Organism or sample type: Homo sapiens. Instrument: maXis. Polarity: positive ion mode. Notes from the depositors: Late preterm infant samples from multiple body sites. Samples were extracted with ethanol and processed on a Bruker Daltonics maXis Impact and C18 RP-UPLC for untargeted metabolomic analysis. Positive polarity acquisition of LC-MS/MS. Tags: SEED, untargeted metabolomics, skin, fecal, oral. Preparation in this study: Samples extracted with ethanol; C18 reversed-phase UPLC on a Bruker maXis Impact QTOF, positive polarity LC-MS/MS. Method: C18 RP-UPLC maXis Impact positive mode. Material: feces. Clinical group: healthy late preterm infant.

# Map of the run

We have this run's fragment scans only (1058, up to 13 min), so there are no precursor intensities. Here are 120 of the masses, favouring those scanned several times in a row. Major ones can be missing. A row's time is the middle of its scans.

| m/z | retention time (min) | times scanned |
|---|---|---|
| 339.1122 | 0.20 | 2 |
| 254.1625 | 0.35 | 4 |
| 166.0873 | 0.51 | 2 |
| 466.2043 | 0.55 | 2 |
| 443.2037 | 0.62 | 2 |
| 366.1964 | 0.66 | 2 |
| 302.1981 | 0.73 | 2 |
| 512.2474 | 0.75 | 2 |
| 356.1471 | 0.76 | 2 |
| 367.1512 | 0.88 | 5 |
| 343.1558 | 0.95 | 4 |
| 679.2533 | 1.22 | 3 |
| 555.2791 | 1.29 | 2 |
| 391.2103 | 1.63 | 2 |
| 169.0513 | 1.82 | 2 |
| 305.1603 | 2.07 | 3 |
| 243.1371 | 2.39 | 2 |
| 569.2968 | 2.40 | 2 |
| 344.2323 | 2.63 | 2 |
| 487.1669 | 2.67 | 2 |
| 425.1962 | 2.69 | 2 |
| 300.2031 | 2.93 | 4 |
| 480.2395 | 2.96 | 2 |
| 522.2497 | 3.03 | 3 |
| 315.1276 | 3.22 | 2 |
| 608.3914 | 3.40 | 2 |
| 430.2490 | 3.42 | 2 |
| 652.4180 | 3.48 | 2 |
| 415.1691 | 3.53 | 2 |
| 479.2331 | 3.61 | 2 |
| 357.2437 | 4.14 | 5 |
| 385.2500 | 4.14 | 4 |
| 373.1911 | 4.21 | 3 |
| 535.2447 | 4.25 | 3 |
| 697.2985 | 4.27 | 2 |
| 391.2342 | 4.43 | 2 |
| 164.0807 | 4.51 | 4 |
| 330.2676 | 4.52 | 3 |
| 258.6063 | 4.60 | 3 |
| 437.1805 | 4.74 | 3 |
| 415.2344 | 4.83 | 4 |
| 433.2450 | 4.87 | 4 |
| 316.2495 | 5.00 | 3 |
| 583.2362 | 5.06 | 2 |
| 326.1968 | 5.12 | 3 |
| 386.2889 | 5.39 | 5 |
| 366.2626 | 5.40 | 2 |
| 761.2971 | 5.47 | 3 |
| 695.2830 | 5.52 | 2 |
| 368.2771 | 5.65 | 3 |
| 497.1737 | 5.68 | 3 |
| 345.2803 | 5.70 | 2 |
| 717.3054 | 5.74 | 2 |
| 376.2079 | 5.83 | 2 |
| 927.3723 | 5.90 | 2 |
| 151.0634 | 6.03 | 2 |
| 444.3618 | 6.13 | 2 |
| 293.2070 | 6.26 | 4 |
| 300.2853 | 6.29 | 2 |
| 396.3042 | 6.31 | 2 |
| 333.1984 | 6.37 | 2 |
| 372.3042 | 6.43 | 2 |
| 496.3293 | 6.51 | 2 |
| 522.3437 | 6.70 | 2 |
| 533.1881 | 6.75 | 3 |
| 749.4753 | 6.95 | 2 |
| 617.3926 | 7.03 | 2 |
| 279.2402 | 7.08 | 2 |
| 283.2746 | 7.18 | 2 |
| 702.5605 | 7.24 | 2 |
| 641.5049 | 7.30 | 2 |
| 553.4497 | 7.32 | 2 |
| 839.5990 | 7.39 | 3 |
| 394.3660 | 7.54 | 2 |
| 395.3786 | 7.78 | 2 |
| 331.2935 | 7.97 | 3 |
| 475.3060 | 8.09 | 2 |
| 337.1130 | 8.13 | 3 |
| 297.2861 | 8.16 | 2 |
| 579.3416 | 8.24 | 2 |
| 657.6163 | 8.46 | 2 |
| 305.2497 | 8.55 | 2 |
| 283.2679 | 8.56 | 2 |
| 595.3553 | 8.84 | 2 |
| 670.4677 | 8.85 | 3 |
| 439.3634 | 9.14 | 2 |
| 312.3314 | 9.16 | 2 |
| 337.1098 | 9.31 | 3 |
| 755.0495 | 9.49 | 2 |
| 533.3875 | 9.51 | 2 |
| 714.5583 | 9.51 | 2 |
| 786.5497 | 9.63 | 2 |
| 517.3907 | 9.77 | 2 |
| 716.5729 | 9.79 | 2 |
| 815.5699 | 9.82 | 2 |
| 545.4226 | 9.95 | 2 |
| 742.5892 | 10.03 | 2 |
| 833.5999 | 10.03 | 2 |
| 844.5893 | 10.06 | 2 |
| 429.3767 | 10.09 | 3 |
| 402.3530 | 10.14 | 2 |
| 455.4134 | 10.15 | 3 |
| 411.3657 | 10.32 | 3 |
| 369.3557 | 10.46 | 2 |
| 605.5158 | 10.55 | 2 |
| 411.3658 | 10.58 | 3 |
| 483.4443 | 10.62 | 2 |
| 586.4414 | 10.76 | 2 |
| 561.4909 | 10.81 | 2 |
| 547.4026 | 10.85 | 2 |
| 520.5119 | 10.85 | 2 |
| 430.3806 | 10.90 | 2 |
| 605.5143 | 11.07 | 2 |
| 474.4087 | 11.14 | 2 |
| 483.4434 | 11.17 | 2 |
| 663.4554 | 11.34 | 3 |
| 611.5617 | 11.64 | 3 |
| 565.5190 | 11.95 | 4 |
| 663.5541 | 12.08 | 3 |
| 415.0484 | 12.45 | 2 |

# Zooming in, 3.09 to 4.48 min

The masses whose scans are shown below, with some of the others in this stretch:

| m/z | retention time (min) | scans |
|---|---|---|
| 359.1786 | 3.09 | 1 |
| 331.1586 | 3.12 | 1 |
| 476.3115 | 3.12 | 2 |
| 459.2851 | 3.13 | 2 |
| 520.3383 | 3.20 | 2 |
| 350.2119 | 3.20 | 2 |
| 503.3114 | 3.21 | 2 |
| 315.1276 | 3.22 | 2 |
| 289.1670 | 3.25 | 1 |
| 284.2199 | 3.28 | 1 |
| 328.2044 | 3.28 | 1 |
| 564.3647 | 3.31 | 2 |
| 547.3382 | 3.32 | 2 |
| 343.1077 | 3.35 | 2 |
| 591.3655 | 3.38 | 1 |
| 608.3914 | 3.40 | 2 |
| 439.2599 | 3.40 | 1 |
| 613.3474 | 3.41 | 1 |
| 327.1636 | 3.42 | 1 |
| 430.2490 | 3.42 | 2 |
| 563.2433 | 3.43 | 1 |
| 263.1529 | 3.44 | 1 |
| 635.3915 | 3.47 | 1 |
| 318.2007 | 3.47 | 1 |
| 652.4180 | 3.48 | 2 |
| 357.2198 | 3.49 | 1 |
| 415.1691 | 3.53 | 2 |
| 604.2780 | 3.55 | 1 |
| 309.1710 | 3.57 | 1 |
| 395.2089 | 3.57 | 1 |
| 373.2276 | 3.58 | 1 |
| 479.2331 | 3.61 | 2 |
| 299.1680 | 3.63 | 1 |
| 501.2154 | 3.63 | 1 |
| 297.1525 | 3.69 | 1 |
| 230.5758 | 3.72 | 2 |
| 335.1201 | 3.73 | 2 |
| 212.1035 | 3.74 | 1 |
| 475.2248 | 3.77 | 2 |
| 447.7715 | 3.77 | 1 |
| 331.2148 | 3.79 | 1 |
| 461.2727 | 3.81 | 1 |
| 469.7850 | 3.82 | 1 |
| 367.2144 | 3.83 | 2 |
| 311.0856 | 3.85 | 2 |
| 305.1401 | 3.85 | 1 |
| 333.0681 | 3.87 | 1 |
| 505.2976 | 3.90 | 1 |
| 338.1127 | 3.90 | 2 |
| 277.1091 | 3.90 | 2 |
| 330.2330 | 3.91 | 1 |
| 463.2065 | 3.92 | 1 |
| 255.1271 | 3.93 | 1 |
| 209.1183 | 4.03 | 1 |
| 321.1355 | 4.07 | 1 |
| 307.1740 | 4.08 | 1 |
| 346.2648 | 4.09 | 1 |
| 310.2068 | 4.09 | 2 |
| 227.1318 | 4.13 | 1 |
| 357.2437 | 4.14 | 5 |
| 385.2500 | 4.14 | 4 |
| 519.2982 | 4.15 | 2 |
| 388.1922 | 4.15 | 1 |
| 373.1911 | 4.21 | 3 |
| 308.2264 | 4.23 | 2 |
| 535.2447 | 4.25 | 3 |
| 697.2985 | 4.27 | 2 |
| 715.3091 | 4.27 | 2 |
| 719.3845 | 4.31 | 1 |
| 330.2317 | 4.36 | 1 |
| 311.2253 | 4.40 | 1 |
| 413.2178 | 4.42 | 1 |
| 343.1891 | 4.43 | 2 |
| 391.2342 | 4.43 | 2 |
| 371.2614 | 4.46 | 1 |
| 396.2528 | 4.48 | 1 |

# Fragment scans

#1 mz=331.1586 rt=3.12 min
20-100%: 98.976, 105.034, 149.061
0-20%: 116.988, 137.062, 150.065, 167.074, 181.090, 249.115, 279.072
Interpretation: Best ion formula, uncertain: C19H23O5+. Another ion of the same compound would help confirm this. Estimated probability 0.71.
Peak assignments:
- 105.034 = C7H5O+
- 137.062 = C8H9O2+ (C11H14O3 lost)
- 149.061 = C9H9O2+ (C10H14O3 lost)
- 249.115 = C14H17O4+ (C5H6O lost)

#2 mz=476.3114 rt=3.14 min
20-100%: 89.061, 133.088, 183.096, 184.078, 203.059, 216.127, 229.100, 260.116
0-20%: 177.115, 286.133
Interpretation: Best ion formula, uncertain: C20H46NO11+. Estimated probability 0.56.
Peak assignments:
- 89.061 = C4H9O2+
- 133.088 = C6H13O3+
- 184.078 = C12H10NO+
- 260.116 = C11H18NO6+

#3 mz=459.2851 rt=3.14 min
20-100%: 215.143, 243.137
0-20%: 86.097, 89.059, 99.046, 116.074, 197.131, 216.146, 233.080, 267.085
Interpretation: Likely decaethylene glycol, OCCOCCOCCOCCOCCOCCOCCOCCOCCOCCO (C20H42O11, [M+H]+). This scan alone may not settle the call. Estimated probability 0.74.
Chance of each structure for C20H42O11 [M+H]+:
- 0.74 decaethylene glycol, OCCOCCOCCOCCOCCOCCOCCOCCOCCOCCO
- 0.26 none of these
Peak assignments:
- 89.059 = C4H9O2+ (piece *CCOCCO)
- 99.046 = C5H7O2+
- 215.143 = C15H19O+
- 233.080 = C13H13O4+
- 243.137 = C16H19O2+

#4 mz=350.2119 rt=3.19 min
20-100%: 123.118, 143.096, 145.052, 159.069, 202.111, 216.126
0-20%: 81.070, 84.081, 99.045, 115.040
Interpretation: Tentatively Ile-Ala-Phe, CCC(C)C(N)C(=O)NC(C)C(=O)NC(Cc1ccccc1)C(=O)O or a related isomer (C18H27N3O4, [M+H]+). This scan alone may not settle the call. Estimated probability 0.51.
Peak assignments:
- 81.070 = C6H9+
- 84.081 = C5H10N+
- 99.045 = C5H7O2+
- 115.040 = C5H7O3+
- 123.118 = C9H15+
- 145.052 = C6H9O4+
- 216.126 = C10H18NO4+ (C8H10N2 lost)

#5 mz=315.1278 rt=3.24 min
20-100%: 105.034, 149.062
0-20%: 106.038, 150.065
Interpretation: Likely Diethylene glycol dibenzoate, O=C(OCCOCCOC(=O)c1ccccc1)c1ccccc1 or a close isomer (C18H18O5, [M+H]+). Estimated probability 0.89.
Chance of each structure for C18H18O5 [M+H]+:
- 0.48 Diethylene glycol dibenzoate, O=C(OCCOCCOC(=O)c1ccccc1)c1ccccc1
- 0.52 none of these
Peak assignments:
- 105.034 = C7H5O+
- 149.062 = C9H9O2+ (C9H10O3 lost)

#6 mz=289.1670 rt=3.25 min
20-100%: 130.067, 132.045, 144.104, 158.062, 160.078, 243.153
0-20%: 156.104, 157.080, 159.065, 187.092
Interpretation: Small ions: 144.104 C7H14NO2+. Formula: undetermined. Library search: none.

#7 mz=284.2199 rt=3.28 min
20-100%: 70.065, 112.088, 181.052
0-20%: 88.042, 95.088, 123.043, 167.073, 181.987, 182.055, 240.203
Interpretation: Small ions: 95.088 C7H11+, 70.065 C4H8N+. Often a marker: 70.065 (proline immonium); isomers are possible. Formula: undetermined. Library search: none.

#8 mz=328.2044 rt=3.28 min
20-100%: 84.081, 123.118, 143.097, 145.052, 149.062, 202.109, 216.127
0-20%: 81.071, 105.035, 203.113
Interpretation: Ranked ion formulas (unconfirmed): C19H26N3O2+ 0.61. Top candidate: [M+H]+ of C19H25N3O2. If C19H26N3O2+: fragment formulas: 149.062 C9H9O2+, 123.118 C9H15+, 105.035 C7H5O+, 84.081 C5H10N+, 81.071 C6H9+. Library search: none.

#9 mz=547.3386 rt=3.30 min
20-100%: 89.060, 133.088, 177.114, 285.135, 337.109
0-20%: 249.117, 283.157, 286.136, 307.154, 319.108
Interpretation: Likely dodecaethylene glycol, OCCOCCOCCOCCOCCOCCOCCOCCOCCOCCOCCOCCO (C24H50O13, [M+H]+). Estimated probability 0.75. Likely class: Organooxygen compounds.
Chance of each structure for C24H50O13 [M+H]+:
- 0.75 dodecaethylene glycol, OCCOCCOCCOCCOCCOCCOCCOCCOCCOCCOCCOCCO
- 0.25 none of these
Peak assignments:
- 89.060 = C4H9O2+ (piece *CCOCCO)
- 133.088 = C6H13O3+ (piece *CCOCCOCCO)
- 177.114 = C8H17O4+ (piece *CCOCCOCCOCCO)
- 283.157 = C15H23O5+
- 285.135 = C14H21O6+

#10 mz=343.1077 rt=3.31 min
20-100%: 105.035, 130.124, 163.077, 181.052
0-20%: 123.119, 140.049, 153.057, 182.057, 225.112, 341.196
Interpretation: Tentatively COc1cc(C(=O)OCC2OC(O)C(O)C(O)C2O)cc(OC)c1O or a related isomer (C15H20O10, [M+H-H2O]+). Estimated probability 0.50.
Chance of each structure for C15H20O10 [M+H-H2O]+:
- 0.30 COc1cc(C(=O)OCC2OC(O)C(O)C(O)C2O)cc(OC)c1O
- 0.08 Benzoic acid + 1O, 2MeO, O-Hex, COc1cc(C(=O)OC2OC(CO)C(O)C(O)C2O)cc(OC)c1O
- 0.05 COc1cc(C(=O)OC2C(O)OC(CO)C(O)C2O)cc(OC)c1O
- 0.04 COc1cc(C(=O)OC2C(O)C(O)OC(CO)C2O)cc(OC)c1O (in silico)
- 0.53 none of these
Peak assignments:
- 105.035 = C7H5O+
- 123.119 = C9H15+
- 153.057 = C8H9O3+ (C7H10O6 lost)
- 163.077 = C10H11O2+ (C5H8O7 lost)
- 181.052 = C9H9O4+ (C6H10O5 lost)
- 225.112 = C12H17O4+ (C3H2O5 lost)

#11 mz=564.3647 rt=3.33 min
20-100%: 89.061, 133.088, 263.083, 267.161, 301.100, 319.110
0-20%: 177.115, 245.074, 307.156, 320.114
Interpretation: Elutes with scan 9, and the two masses fit one molecule, C24H50O13, as [M+H]+ there and [M+NH4]+ here. So this ion is probably C24H54NO13+.
Peak assignments:
- 89.061 = C4H9O2+
- 133.088 = C6H13O3+
- 267.161 = C15H23O4+
- 307.156 = C17H23O5+

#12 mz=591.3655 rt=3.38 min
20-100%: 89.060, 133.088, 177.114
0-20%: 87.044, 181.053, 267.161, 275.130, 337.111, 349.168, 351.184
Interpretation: Likely HO-PEG13-OH, OCCOCCOCCOCCOCCOCCOCCOCCOCCOCCOCCOCCOCCO (C26H54O14, [M+H]+). This scan alone may not settle the call. Estimated probability 0.78.
Chance of each structure for C26H54O14 [M+H]+:
- 0.78 HO-PEG13-OH, OCCOCCOCCOCCOCCOCCOCCOCCOCCOCCOCCOCCOCCO
- 0.22 none of these
Peak assignments:
- 87.044 = C4H7O2+
- 89.060 = C4H9O2+ (piece *CCOCCO)
- 133.088 = C6H13O3+ (piece *CCOCCOCCO)
- 177.114 = C8H17O4+ (piece *CCOCCOCCOCCO)
- 267.161 = C15H23O4+
- 275.130 = C16H19O4+

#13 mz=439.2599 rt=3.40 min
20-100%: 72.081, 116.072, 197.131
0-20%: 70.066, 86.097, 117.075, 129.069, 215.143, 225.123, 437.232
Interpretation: Ion C21H35N4O6+, likely [M+H]+ of C21H34N4O6; structure open. This scan alone may not settle the call. Estimated probability 0.84.
Peak assignments:
- 70.066 = C4H8N+
- 72.081 = C4H10N+
- 86.097 = C5H12N+
- 116.072 = C5H10NO2+
- 129.069 = C10H9+
- 215.143 = C15H19O+

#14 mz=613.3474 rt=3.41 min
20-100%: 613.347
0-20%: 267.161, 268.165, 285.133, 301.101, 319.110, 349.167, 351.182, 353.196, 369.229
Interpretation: Comes out with scan 12, and together they fit one molecule, C26H54O14, as [M+H]+ there and [M+Na]+ here. So this ion is probably C26H54NaO14+.

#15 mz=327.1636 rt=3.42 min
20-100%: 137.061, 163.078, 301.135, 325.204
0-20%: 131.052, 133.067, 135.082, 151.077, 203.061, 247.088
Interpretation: The ion is C20H23O4+.

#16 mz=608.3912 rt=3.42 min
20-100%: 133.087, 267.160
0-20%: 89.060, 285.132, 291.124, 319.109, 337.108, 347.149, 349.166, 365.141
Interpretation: Comes out with scan 12, and the two masses fit one molecule, C26H54O14, as [M+H]+ there and [M+NH4]+ here. [M+NH4]+ of C26H54O14; best candidate, uncertain: HO-PEG13-OH, OCCOCCOCCOCCOCCOCCOCCOCCOCCOCCOCCOCCOCCO. Estimated probability 0.64.
Chance of each structure for C26H54O14 [M+NH4]+:
- 0.64 HO-PEG13-OH, OCCOCCOCCOCCOCCOCCOCCOCCOCCOCCOCCOCCOCCO
- 0.36 none of these
Peak assignments:
- 89.060 = C4H9O2+
- 133.087 = C6H13O3+
- 267.160 = C15H23O4+
- 291.124 = C16H19O5+

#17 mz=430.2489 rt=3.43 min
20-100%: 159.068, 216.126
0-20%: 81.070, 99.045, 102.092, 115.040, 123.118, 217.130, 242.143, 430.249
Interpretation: Likely COC(=O)CCC(=O)OCCN1C(C)(C)CC(OC(=O)CCC(=O)OC)CC1(C)C (C21H35NO8, [M+H]+). Estimated probability 0.78. Likely class: Carboxylic acids and derivatives.
Chance of each structure for C21H35NO8 [M+H]+:
- 0.78 COC(=O)CCC(=O)OCCN1C(C)(C)CC(OC(=O)CCC(=O)OC)CC1(C)C
- 0.22 none of these
Peak assignments:
- 81.070 = C6H9+
- 99.045 = C5H7O2+
- 102.092 = C5H12NO+
- 115.040 = C5H7O3+ (piece *C(=O)CCC(=O)OC)
- 123.118 = C9H15+
- 159.068 = C7H11O4+ (piece *CCOC(=O)CCC(=O)OC)
- 216.126 = C10H18NO4+
- 242.143 = C12H20NO4+ (C9H16O4 lost)
- 430.249 = C21H36NO8+ (precursor)

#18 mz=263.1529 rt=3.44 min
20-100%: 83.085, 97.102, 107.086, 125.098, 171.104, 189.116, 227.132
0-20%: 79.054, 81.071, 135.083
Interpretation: Likely the lipid MG 9:1;O2 (C12H22O6, [M+H]+). Estimated probability 0.76.
Peak assignments:
- 79.054 = C6H7+
- 81.071 = C6H9+ (C6H14O6 lost)
- 83.085 = C6H11+ (C6H12O6 lost)
- 97.102 = C7H13+ (C5H10O6 lost)
- 107.086 = C8H11+
- 125.098 = C8H13O+ (C4H10O5 lost)
- 135.083 = C9H11O+
- 171.104 = C9H15O3+ (C3H8O3 lost)

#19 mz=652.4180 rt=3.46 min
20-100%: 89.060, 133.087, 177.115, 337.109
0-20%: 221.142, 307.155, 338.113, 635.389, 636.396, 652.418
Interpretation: The ion is C28H62NO15+. Estimated probability 0.98. Likely class: Organooxygen compounds.
Peak assignments:
- 89.060 = C4H9O2+
- 133.087 = C6H13O3+
- 177.115 = C8H17O4+
- 307.155 = C17H23O5+
- 635.389 = C28H59O15+ (NH3 lost)
- 652.418 = C28H62NO15+ (precursor)

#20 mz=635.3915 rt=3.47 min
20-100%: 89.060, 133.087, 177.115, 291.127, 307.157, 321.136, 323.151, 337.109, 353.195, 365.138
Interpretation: Likely HO-PEG14-OH, OCCOCCOCCOCCOCCOCCOCCOCCOCCOCCOCCOCCOCCOCCO (C28H58O15, [M+H]+). Estimated probability 0.77. Likely class: Organooxygen compounds.
Chance of each structure for C28H58O15 [M+H]+:
- 0.77 HO-PEG14-OH, OCCOCCOCCOCCOCCOCCOCCOCCOCCOCCOCCOCCOCCOCCO
- 0.23 none of these
Peak assignments:
- 89.060 = C4H9O2+ (piece *CCOCCO)
- 133.087 = C6H13O3+ (piece *CCOCCOCCO)
- 291.127 = C16H19O5+
- 307.157 = C17H23O5+
- 321.136 = C17H21O6+
- 323.151 = C17H23O6+

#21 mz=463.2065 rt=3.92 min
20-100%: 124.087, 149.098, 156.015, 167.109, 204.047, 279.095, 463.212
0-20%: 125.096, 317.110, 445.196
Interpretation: Mass differences fit H2O to 445.196. Formula: undetermined. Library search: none.

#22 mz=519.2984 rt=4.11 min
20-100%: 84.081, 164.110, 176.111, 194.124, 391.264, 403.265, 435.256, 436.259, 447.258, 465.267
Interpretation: Best ion formula, uncertain: C24H43N2O10+. This scan alone may not settle the call. Estimated probability 0.71.
Peak assignments:
- 84.081 = C5H10N+
- 164.110 = C10H14NO+
- 391.264 = C22H35N2O4+
- 403.265 = C23H35N2O4+
- 435.256 = C23H35N2O6+
- 447.258 = C22H39O9+ (C2H4N2O lost)
- 465.267 = C24H37N2O7+ (3 H2O lost)

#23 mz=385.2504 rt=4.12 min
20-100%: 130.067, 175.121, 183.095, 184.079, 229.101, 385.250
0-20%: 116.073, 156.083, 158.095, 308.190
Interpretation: Best ion formula, uncertain: C18H33N4O5+. Estimated probability 0.70.
Peak assignments:
- 116.073 = C5H10NO2+
- 130.067 = C9H8N+
- 156.083 = C11H10N+
- 158.095 = C11H12N+
- 308.190 = C17H26NO4+ (CH7N3O lost)
- 385.250 = C18H33N4O5+ (precursor)

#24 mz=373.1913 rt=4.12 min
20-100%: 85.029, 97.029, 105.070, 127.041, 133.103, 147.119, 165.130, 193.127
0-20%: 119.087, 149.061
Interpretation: Best ion formula, uncertain: C18H29O8+. This scan alone may not settle the call. Estimated probability 0.70.
Peak assignments:
- 85.029 = C4H5O2+
- 97.029 = C5H5O2+
- 105.070 = C8H9+
- 119.087 = C9H11+
- 127.041 = C6H7O3+
- 133.103 = C10H13+
- 147.119 = C11H15+
- 149.061 = C9H9O2+
- 165.130 = C11H17O+

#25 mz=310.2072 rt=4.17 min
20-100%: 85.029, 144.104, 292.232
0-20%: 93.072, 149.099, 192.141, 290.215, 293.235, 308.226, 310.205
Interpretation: The ion is C17H28NO4+. This scan alone may not settle the call.

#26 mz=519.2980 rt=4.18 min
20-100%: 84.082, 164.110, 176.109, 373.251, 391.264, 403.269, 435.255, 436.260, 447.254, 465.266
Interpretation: Best ion formula, uncertain: C24H43N2O10+. Estimated probability 0.69.
Peak assignments:
- 84.082 = C5H10N+
- 176.109 = C11H14NO+
- 373.251 = C22H33N2O3+
- 391.264 = C22H35N2O4+
- 403.269 = C21H39O7+ (C3H4N2O3 lost)
- 435.255 = C23H35N2O6+
- 447.254 = C24H35N2O6+
- 465.266 = C24H37N2O7+ (3 H2O lost)

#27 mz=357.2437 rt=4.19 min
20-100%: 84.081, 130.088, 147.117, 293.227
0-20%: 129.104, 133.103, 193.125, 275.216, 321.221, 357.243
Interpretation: Ion C18H33N2O5+, likely [M+H]+ of C18H32N2O5; structure open. Estimated probability 0.90. Likely class: Carboxylic acids and derivatives. This scan alone may not settle the call.
Peak assignments:
- 84.081 = C5H10N+
- 129.104 = C6H13N2O+
- 130.088 = C6H12NO2+
- 133.103 = C10H13+
- 147.117 = C11H15+
- 193.125 = C12H17O2+ (C6H16N2O3 lost)
- 275.216 = C17H27N2O+
- 293.227 = C17H29N2O2+ (CH2O2 + H2O lost)
- 321.221 = C18H29N2O3+ (2 H2O lost)
- 357.243 = C18H33N2O5+ (precursor)

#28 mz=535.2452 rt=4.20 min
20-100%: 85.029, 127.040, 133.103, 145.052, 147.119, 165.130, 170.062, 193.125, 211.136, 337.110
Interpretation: The ion is C24H39O13+. This scan alone may not settle the call. Estimated probability 0.96.
Peak assignments:
- 85.029 = C4H5O2+
- 127.040 = C6H7O3+
- 133.103 = C10H13+
- 145.052 = C6H9O4+
- 147.119 = C11H15+
- 165.130 = C11H17O+
- 193.125 = C12H17O2+
- 211.136 = C12H19O3+

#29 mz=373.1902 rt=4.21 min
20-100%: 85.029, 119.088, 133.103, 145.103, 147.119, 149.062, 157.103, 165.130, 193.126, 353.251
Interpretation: Best ion formula, uncertain: C18H29O8+. Estimated probability 0.69.
Peak assignments:
- 85.029 = C4H5O2+
- 119.088 = C9H11+
- 133.103 = C10H13+
- 145.103 = C11H13+
- 147.119 = C11H15+
- 149.062 = C9H9O2+
- 157.103 = C12H13+
- 165.130 = C11H17O+

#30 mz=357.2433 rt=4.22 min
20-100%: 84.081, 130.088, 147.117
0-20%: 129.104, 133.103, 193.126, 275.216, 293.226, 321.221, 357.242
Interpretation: Ion C18H33N2O5+, likely [M+H]+ of C18H32N2O5; structure open. Estimated probability 0.89. Likely class: Carboxylic acids and derivatives. This scan alone may not settle the call.
Peak assignments:
- 84.081 = C5H10N+
- 129.104 = C6H13N2O+
- 130.088 = C6H12NO2+
- 133.103 = C10H13+
- 147.117 = C11H15+
- 275.216 = C17H27N2O+
- 293.226 = C17H29N2O2+ (CH2O2 + H2O lost)
- 321.221 = C18H29N2O3+ (2 H2O lost)
- 357.242 = C18H33N2O5+ (precursor)

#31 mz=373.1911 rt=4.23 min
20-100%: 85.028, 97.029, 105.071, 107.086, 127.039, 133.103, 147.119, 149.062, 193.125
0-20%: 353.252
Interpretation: Best ion formula, uncertain: C18H29O8+. This scan alone may not settle the call. Estimated probability 0.84.
Peak assignments:
- 85.028 = C4H5O2+
- 97.029 = C5H5O2+
- 105.071 = C8H9+
- 107.086 = C8H11+
- 127.039 = C6H7O3+
- 133.103 = C10H13+
- 147.119 = C11H15+
- 149.062 = C9H9O2+
- 193.125 = C12H17O2+ (C6H12O6 lost)

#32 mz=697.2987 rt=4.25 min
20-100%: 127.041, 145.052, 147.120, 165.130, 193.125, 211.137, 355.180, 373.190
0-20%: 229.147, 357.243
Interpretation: Mass differences fit C12H20O10 to 373.190. Small ions: 165.130 C11H17O+. Formula: undetermined. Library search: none.

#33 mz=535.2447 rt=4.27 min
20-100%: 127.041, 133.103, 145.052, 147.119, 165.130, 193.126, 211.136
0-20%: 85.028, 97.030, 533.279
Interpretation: The ion is C24H39O13+. This scan alone may not settle the call. Estimated probability 0.97.
Peak assignments:
- 85.028 = C4H5O2+
- 97.030 = C5H5O2+
- 127.041 = C6H7O3+
- 133.103 = C10H13+
- 145.052 = C6H9O4+
- 147.119 = C11H15+
- 165.130 = C11H17O+
- 211.136 = C12H19O3+

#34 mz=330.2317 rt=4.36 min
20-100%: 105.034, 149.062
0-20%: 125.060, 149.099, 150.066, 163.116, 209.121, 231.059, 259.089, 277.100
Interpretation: Ion C17H32NO5+, likely [M+NH4]+ of C17H28O5; structure open. This scan alone may not settle the call. Estimated probability 0.76.
Peak assignments:
- 105.034 = C7H5O+
- 125.060 = C7H9O2+
- 149.062 = C9H9O2+
- 149.099 = C10H13O+

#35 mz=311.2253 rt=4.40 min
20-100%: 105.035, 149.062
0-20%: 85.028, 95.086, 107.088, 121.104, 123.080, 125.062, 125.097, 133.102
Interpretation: The ion is C18H31O4+. This scan alone may not settle the call. Estimated probability 0.96.
Peak assignments:
- 85.028 = C4H5O2+
- 95.086 = C7H11+
- 105.035 = C7H5O+
- 107.088 = C8H11+
- 121.104 = C9H13+ (C9H18O4 lost)
- 123.080 = C8H11O+ (C10H20O3 lost)
- 125.097 = C8H13O+ (C10H18O3 lost)
- 133.102 = C10H13+ (C8H18O4 lost)
- 149.062 = C9H9O2+

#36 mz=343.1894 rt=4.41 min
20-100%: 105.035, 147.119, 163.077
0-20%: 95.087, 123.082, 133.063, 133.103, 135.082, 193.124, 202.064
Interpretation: Best ion formula, uncertain: C14H32O7P+. This spectrum alone may not be enough to confirm it. Estimated probability 0.64.
Chance of each structure for C14H31O7P [M+H]+:
- 0.12 bis(2-butoxyethyl) 2-hydroxyethyl phosphate, CCCCOCCOP(=O)(OCCO)OCCOCCCC
- 0.88 none of these
Peak assignments:
- 95.087 = C7H11+
- 105.035 = C7H5O+
- 123.082 = C8H11O+
- 133.103 = C10H13+
- 135.082 = C9H11O+
- 147.119 = C11H15+
- 163.077 = C10H11O2+
- 193.124 = C12H17O2+

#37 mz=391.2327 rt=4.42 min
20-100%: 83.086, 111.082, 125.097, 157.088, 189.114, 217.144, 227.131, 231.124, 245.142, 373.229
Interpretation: Best ion formula, uncertain: C19H35O8+.
Peak assignments:
- 83.086 = C6H11+
- 111.082 = C7H11O+
- 125.097 = C8H13O+
- 157.088 = C8H13O3+
- 189.114 = C9H17O4+
- 217.144 = C11H21O4+ (C8H14O4 lost)
- 227.131 = C12H19O4+ (C7H16O4 lost)
- 231.124 = C11H19O5+ (C8H16O3 lost)
- 245.142 = C12H21O5+ (C7H14O3 lost)

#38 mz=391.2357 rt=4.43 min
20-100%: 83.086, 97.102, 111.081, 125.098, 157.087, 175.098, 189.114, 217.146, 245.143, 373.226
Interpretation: Best ion formula, uncertain: C19H35O8+.
Peak assignments:
- 83.086 = C6H11+
- 97.102 = C7H13+
- 111.081 = C7H11O+
- 125.098 = C8H13O+
- 157.087 = C8H13O3+
- 175.098 = C8H15O4+
- 189.114 = C9H17O4+
- 217.146 = C11H21O4+ (C8H14O4 lost)
- 373.226 = C19H33O7+ (H2O lost)

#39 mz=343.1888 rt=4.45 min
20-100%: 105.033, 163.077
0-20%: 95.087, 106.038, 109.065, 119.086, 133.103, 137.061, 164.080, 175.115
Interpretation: Small ions: 95.087 C7H11+. Ranked ion formulas (unconfirmed): C16H27N2O6+ 0.19. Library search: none.

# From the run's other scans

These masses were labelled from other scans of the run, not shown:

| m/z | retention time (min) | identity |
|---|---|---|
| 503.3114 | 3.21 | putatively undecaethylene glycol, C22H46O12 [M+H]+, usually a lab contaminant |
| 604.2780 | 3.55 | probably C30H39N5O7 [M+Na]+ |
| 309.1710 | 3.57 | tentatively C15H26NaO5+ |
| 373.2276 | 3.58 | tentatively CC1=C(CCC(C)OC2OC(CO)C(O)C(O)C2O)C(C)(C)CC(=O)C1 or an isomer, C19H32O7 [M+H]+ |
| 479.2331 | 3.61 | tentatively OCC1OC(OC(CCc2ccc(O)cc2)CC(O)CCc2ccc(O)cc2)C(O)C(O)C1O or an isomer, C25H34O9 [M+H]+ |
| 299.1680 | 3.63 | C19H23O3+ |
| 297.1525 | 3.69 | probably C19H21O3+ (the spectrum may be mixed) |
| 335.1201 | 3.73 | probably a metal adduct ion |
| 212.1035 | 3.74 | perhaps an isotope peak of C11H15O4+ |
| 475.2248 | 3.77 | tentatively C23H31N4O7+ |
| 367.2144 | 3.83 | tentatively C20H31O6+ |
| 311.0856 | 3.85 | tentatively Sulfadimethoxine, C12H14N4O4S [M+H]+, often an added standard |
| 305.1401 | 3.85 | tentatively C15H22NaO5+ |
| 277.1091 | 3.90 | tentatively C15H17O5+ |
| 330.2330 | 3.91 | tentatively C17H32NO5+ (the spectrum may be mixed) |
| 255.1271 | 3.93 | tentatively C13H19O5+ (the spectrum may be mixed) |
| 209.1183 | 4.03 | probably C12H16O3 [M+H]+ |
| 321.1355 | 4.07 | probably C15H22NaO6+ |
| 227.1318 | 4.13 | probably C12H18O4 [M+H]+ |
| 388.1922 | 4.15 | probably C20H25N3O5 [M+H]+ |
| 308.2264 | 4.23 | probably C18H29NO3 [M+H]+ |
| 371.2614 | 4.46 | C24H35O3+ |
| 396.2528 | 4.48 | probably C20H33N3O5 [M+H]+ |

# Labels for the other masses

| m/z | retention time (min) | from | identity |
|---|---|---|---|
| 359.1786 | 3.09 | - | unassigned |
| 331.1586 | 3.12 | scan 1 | tentatively C19H23O5+ |
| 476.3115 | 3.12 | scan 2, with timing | probably [M+NH4]+ of the molecule that gives 459.2851 (likely decaethylene glycol), usually a lab contaminant |
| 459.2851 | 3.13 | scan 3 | likely decaethylene glycol, C20H42O11 [M+H]+, usually a lab contaminant |
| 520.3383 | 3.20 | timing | probably [M+NH4]+ of the molecule that gives 503.3114 (putatively undecaethylene glycol), usually a lab contaminant |
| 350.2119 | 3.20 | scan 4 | tentatively Ile-Ala-Phe or an isomer, C18H27N3O4 [M+H]+ |
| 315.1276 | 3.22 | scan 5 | likely Diethylene glycol dibenzoate or an isomer, C18H18O5 [M+H]+, usually a lab contaminant |
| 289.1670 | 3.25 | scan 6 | unassigned |
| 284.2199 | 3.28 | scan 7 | unassigned |
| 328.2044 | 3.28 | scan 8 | unassigned |
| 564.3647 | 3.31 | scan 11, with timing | probably [M+NH4]+ of the molecule that gives 547.3382 (likely dodecaethylene glycol), usually a lab contaminant |
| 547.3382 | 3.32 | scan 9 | likely dodecaethylene glycol, C24H50O13 [M+H]+, usually a lab contaminant |
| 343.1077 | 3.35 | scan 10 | tentatively COc1cc(C(=O)OCC2OC(O)C(O)C(O)C2O)cc(OC)c1O or an isomer, C15H20O10 [M+H-H2O]+ |
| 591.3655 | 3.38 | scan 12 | likely HO-PEG13-OH, C26H54O14 [M+H]+, usually a lab contaminant |
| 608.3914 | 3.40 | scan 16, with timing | probably [M+NH4]+ of the molecule that gives 591.3655 (likely HO-PEG13-OH), usually a lab contaminant |
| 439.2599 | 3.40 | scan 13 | probably C21H34N4O6 [M+H]+ |
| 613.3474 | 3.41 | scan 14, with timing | probably [M+Na]+ of the molecule that gives 591.3655 (likely HO-PEG13-OH), usually a lab contaminant |
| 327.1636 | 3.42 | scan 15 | probably C20H23O4+ |
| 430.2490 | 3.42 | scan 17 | likely COC(=O)CCC(=O)OCCN1C(C)(C)CC(OC(=O)CCC(=O)OC)CC1(C)C, C21H35NO8 [M+H]+, usually a lab contaminant |
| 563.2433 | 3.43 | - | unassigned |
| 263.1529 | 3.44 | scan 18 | likely MG 9:1;O2, C12H22O6 [M+H]+ |
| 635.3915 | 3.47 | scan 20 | likely HO-PEG14-OH, C28H58O15 [M+H]+, usually a lab contaminant |
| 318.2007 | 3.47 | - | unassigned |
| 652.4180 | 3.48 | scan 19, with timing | probably [M+NH4]+ of the molecule that gives 635.3915 (likely HO-PEG14-OH), usually a lab contaminant |
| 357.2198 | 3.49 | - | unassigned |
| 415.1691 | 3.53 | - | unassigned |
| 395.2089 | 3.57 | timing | probably [M+Na]+ of the molecule that gives 373.2276 (C19H32O7) |
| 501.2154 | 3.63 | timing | probably [M+Na]+ of the molecule that gives 479.2331 (C25H34O9) |
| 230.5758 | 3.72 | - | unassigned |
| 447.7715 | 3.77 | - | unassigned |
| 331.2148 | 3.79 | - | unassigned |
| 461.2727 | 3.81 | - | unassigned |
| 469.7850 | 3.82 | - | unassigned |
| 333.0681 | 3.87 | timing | probably [M+Na]+ of the molecule that gives 311.0856 (tentatively Sulfadimethoxine), often an added standard |
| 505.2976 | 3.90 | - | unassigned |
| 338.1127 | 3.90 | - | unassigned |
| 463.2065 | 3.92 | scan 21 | unassigned |
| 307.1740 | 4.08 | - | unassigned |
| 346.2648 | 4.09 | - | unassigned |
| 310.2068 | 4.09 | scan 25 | probably C17H28NO4+ |
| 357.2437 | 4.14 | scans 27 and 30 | probably C18H32N2O5 [M+H]+ |
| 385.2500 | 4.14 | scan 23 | tentatively C18H33N4O5+ |
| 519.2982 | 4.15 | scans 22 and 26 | tentatively C24H43N2O10+ |
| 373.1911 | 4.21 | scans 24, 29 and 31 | tentatively C18H29O8+ |
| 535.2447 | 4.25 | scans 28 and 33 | probably C24H39O13+ |
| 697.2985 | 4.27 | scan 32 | unassigned |
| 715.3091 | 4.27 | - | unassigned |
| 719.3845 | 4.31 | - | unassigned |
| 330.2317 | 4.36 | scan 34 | probably C17H28O5 [M+NH4]+ |
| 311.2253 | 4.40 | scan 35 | probably C18H31O4+ |
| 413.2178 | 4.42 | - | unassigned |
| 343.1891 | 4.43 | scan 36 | tentatively C14H32O7P+ |
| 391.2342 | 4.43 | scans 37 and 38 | tentatively C19H35O8+ |

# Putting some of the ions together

- At 3.13 min, 2 masses probably come from one molecule, likely decaethylene glycol (C20H42O11), usually a lab contaminant: 459.2851 [M+H]+ and 476.3115 [M+NH4]+.
- At 3.21 min, 2 masses probably come from one molecule, putatively undecaethylene glycol (C22H46O12), usually a lab contaminant: 503.3114 [M+H]+ and 520.3383 [M+NH4]+.
- At 3.32 min, 2 masses probably come from one molecule, likely dodecaethylene glycol (C24H50O13), usually a lab contaminant: 547.3382 [M+H]+ and 564.3647 [M+NH4]+.
- At 3.38 min, 3 masses probably come from one molecule, likely HO-PEG13-OH (C26H54O14), usually a lab contaminant: 591.3655 [M+H]+, 613.3474 [M+Na]+ and 608.3914 [M+NH4]+.
- At 3.47 min, 2 masses probably come from one molecule, likely HO-PEG14-OH (C28H58O15), usually a lab contaminant: 635.3915 [M+H]+ and 652.4180 [M+NH4]+.
- At 3.58 min, 2 masses probably come from one molecule, tentatively CC1=C(CCC(C)OC2OC(CO)C(O)C(O)C2O)C(C)(C)CC(=O)C1 or an isomer (C19H32O7): 373.2276 [M+H]+ and 395.2089 [M+Na]+.
- At 3.61 min, 2 masses probably come from one molecule, tentatively OCC1OC(OC(CCc2ccc(O)cc2)CC(O)CCc2ccc(O)cc2)C(O)C(O)C1O or an isomer (C25H34O9): 479.2331 [M+H]+ and 501.2154 [M+Na]+.
- At 3.85 min, 2 masses probably come from one molecule, tentatively Sulfadimethoxine (C12H14N4O4S), often an added standard: 311.0856 [M+H]+ and 333.0681 [M+Na]+.